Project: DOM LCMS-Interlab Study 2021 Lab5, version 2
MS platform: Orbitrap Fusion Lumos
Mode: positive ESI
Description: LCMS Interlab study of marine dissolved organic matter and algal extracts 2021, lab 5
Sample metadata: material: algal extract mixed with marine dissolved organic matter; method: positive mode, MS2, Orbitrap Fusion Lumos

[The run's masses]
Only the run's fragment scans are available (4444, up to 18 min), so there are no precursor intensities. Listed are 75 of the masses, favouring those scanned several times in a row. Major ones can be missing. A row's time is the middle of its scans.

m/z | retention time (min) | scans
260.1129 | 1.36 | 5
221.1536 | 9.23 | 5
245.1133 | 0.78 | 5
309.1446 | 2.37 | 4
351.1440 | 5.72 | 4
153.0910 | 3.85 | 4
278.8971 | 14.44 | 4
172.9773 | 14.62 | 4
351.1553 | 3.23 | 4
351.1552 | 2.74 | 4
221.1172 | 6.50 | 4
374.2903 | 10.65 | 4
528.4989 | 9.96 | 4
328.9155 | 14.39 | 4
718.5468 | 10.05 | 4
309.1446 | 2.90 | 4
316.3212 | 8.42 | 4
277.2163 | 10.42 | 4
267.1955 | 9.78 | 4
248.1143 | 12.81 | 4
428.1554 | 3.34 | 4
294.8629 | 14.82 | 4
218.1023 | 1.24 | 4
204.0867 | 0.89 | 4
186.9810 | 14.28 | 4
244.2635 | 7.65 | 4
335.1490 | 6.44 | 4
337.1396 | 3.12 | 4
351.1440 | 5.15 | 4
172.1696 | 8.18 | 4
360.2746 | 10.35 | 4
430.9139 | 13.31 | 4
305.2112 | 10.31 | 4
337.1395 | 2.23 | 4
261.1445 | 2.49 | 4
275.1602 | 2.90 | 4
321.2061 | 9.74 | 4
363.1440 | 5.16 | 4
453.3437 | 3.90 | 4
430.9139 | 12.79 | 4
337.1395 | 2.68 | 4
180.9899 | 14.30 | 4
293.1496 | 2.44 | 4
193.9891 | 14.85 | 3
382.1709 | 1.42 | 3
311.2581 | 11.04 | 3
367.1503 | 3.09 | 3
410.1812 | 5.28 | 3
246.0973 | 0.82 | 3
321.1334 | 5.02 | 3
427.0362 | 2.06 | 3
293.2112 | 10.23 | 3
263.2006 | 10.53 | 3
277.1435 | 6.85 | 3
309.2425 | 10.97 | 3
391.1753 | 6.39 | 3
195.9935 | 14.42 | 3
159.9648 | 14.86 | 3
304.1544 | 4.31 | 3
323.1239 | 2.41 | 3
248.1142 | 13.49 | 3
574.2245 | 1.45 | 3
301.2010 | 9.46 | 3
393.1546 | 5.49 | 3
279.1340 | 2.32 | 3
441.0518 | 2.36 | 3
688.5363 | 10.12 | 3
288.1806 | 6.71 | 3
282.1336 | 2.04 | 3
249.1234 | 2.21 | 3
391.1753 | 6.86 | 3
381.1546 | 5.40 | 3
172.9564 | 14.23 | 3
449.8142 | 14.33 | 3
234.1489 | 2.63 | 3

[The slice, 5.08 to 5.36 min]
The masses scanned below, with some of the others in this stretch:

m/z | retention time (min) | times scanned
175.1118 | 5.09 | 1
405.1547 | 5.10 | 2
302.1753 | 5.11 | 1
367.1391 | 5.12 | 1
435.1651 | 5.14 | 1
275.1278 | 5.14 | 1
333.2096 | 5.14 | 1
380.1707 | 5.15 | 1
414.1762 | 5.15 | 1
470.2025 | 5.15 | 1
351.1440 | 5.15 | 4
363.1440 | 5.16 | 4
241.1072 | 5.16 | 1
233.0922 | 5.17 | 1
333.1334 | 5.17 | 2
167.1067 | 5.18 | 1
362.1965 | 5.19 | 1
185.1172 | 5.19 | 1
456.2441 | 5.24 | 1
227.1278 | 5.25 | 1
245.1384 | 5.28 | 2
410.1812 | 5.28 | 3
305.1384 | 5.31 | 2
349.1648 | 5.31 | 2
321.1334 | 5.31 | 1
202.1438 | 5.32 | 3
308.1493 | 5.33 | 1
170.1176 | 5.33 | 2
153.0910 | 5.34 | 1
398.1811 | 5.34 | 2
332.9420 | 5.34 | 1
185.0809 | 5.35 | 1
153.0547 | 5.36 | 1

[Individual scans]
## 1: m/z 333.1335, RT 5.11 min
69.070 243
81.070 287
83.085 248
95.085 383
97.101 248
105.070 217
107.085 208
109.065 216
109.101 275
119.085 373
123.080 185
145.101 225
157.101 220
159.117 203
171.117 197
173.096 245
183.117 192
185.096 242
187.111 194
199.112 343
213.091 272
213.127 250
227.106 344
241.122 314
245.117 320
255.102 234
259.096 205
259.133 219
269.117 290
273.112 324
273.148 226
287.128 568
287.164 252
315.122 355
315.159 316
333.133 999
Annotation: Fragment formulas: 287.128 C17H19O4+, 95.085 C7H11+. Composition C18H21O6+; not identified further. Estimated probability 0.98.

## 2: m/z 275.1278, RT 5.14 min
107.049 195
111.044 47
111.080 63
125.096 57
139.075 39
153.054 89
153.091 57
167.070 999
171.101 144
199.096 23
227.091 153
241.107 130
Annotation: Assigned ions: 167.070 C9H11O3+, 107.049 C7H7O+. Composition C16H19O4+; not identified further. Estimated probability 0.99.

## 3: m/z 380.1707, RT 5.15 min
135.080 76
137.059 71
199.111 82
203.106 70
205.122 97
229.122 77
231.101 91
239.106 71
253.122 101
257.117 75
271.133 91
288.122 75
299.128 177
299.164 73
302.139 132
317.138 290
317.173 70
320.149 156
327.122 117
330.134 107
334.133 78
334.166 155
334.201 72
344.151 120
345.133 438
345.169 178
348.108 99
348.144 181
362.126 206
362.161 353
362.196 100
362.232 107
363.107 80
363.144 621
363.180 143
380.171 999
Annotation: Fragment formulas: 363.144 C19H23O7+, 345.133 C19H21O6+, 317.138 C18H21O5+. Composition C19H26NO7+; not identified further. Estimated probability 1.00.

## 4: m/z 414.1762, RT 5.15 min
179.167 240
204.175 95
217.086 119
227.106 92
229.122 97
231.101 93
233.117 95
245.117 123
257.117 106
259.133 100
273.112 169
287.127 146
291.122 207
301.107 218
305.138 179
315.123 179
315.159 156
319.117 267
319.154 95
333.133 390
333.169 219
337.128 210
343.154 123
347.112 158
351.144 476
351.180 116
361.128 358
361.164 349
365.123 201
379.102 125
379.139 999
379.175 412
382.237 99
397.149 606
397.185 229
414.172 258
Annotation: Peaks explained: 397.149 C19H25O9+, 379.139 C19H23O8+, 361.128 C19H21O7+, 351.144 C18H23O7+, 333.133 C18H21O6+, 319.117 C17H19O6+. Composition C19H28NO9+; not identified further. Estimated probability 1.00.

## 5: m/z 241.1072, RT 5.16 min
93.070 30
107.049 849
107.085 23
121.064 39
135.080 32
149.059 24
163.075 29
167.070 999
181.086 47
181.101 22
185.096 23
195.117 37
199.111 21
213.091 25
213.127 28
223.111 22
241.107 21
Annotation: Peaks explained: 181.086 C10H13O3+, 167.070 C9H11O3+, 107.049 C7H7O+. C12H17O5+; most likely C12H16O5 as [M+H]+. No structure assigned. Estimated probability 0.86.
Structure candidates for C12H16O5 [M+H]+, most likely first:
- methyl 3-[5-(3-methoxy-3-oxopropyl)furan-2-yl]propanoate, COC(=O)CCc1ccc(CCC(=O)OC)o1 0.10
- not listed 0.90

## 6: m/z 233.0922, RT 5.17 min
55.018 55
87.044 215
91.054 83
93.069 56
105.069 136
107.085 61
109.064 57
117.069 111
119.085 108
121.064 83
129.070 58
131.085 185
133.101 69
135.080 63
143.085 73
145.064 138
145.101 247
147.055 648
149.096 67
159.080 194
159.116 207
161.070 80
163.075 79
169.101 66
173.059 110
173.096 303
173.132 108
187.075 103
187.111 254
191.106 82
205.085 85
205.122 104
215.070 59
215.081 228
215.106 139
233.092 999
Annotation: Fragments: 215.081 C12H11N2O2+, 147.055 C8H7N2O+, 145.101 C11H13+. C12H13N2O3+; most likely C12H12N2O3 as [M+H]+. No structure assigned. Estimated probability 0.96.

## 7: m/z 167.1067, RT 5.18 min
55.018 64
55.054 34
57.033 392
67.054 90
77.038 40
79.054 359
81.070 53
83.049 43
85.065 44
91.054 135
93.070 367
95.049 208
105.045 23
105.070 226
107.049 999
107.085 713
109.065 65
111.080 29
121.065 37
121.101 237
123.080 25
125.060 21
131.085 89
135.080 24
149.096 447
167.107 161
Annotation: Fragment formulas: 107.085 C8H11+, 107.049 C7H7O+. Composition C10H15O2+; not identified further. Possibly formed in the source. Estimated probability 1.00.

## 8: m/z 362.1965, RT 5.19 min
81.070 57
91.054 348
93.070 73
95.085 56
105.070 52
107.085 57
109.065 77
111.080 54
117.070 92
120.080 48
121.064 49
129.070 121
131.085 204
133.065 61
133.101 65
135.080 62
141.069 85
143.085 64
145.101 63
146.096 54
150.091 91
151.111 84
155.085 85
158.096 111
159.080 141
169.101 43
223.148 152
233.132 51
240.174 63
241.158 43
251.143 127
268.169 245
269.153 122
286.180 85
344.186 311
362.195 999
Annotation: Fragments: 344.186 C20H26NO4+, 268.169 C18H22NO+, 223.148 C17H19+, 159.080 C11H11O+, 131.085 C10H11+, 91.054 C7H7+. Composition C20H28NO5+; not identified further. Estimated probability 1.00.

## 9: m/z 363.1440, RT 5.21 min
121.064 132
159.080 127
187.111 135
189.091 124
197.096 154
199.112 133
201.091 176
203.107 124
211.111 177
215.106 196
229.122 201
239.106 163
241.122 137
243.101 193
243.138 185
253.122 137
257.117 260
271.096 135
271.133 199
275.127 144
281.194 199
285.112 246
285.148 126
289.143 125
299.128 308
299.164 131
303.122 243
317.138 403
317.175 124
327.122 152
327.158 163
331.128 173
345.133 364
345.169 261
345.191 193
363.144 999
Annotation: Assigned product ions: 345.133 C19H21O6+, 317.138 C18H21O5+, 303.122 C17H19O5+, 299.128 C18H19O4+, 285.112 C17H17O4+, 257.117 C16H17O3+. Composition C19H23O7+; not identified further. Estimated probability 1.00.

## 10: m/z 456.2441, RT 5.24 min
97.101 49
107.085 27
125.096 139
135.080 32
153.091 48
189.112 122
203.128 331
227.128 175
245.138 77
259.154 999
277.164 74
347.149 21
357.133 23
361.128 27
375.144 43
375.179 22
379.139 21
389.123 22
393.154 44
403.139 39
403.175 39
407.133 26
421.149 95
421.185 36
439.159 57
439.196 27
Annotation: Fragments: 259.154 C13H23O5+, 203.128 C10H19O4+. C19H38NO11+; most likely C19H34O11 as [M+NH4]+. No structure assigned. Estimated probability 0.97. Class: Glycerolipids.

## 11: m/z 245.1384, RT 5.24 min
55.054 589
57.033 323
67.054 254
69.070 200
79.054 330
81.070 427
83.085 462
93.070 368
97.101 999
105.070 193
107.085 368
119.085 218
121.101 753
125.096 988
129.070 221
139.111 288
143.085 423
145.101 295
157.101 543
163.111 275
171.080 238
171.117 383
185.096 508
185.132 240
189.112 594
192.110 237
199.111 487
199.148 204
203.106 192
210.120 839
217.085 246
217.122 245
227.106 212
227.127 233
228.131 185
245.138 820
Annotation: Assigned product ions: 189.112 C9H17O4+, 125.096 C8H13O+, 121.101 C9H13+, 97.101 C7H13+. Composition C12H21O5+; not identified further. Estimated probability 1.00.

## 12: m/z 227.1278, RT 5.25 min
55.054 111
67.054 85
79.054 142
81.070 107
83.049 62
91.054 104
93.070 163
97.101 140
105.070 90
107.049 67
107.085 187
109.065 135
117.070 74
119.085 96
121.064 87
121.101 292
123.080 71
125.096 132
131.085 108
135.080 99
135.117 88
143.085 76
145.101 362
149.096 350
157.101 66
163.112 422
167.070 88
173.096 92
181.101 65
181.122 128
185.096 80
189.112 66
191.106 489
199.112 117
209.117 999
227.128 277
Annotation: Assigned product ions: 209.117 C12H17O3+, 191.106 C12H15O2+, 163.112 C11H15O+. Composition C12H19O4+; not identified further. Estimated probability 1.00.

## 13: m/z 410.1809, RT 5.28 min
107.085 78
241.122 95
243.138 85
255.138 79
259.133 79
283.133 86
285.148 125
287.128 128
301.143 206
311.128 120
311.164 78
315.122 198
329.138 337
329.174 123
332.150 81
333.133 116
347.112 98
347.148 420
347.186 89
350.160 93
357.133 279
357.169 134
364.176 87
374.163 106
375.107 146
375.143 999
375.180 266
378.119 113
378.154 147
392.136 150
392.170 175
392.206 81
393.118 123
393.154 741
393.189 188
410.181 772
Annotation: Peaks explained: 393.154 C20H25O8+, 375.143 C20H23O7+, 347.148 C19H23O6+. Composition C20H28NO8+; not identified further. Estimated probability 0.97.

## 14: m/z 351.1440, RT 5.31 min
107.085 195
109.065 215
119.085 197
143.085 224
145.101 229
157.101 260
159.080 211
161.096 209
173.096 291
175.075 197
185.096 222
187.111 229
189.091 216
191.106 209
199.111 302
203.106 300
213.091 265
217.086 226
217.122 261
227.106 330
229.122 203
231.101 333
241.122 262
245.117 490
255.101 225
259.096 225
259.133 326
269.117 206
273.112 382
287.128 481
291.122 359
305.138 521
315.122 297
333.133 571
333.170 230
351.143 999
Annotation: Peaks explained: 333.133 C18H21O6+, 305.138 C17H21O5+, 287.128 C17H19O4+, 245.117 C15H17O3+. C18H23O7+; most likely C18H22O7 as [M+H]+. No structure assigned. Estimated probability 0.86.

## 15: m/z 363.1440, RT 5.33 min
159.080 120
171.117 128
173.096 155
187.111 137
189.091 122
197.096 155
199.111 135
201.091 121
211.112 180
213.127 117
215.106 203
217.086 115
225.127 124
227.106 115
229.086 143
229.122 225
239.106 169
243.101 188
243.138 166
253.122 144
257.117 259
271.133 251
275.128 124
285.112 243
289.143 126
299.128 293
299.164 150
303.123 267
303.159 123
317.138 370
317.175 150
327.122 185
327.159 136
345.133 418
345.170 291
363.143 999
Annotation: Fragment formulas: 345.133 C19H21O6+, 317.138 C18H21O5+. Composition C19H23O7+; not identified further. Estimated probability 1.00.

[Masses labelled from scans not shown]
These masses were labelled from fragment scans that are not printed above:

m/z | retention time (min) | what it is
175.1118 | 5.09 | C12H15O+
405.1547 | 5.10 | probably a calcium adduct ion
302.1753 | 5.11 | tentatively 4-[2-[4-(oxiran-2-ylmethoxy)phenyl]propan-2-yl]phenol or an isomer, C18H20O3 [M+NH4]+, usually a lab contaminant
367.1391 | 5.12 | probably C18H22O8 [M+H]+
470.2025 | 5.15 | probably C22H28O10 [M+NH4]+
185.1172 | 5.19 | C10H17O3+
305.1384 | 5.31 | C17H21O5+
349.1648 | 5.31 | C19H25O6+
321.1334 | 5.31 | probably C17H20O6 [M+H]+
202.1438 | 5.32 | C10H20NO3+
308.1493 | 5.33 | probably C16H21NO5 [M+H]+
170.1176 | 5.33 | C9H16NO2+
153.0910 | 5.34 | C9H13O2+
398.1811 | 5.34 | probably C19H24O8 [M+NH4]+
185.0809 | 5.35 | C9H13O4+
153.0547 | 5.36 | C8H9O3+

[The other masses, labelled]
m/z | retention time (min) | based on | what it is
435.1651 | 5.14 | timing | probably [M+H-H2O]+ of the molecule that gives 470.2025 (C22H28O10)
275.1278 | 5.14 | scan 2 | C16H19O4+
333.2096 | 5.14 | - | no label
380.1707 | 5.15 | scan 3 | C19H26NO7+
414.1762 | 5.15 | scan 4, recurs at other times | C19H28NO9+ (perhaps background, or a peak's tail)
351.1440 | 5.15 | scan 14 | probably C18H22O7 [M+H]+
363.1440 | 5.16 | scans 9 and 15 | C19H23O7+
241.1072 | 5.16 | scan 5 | probably C12H16O5 [M+H]+
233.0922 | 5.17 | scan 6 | probably C12H12N2O3 [M+H]+
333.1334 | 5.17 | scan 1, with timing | probably [M+H-H2O]+ of the molecule that gives 351.1440 (C18H22O7)
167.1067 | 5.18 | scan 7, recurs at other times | C10H15O2+ (perhaps background, or a peak's tail)
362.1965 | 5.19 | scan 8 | C20H28NO5+
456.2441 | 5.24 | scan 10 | probably C19H34O11 [M+NH4]+
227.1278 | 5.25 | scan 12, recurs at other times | C12H19O4+ (perhaps background, or a peak's tail)
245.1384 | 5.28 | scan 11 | C12H21O5+
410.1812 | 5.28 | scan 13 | C20H28NO8+
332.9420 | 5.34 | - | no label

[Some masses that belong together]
- At 5.15 min, 2 masses probably come from one molecule, C22H28O10: 470.2025 [M+NH4]+ and 435.1651 [M+H-H2O]+.
- At 5.15 min, 2 masses probably come from one molecule, C18H22O7: 351.1440 [M+H]+ and 333.1334 [M+H-H2O]+.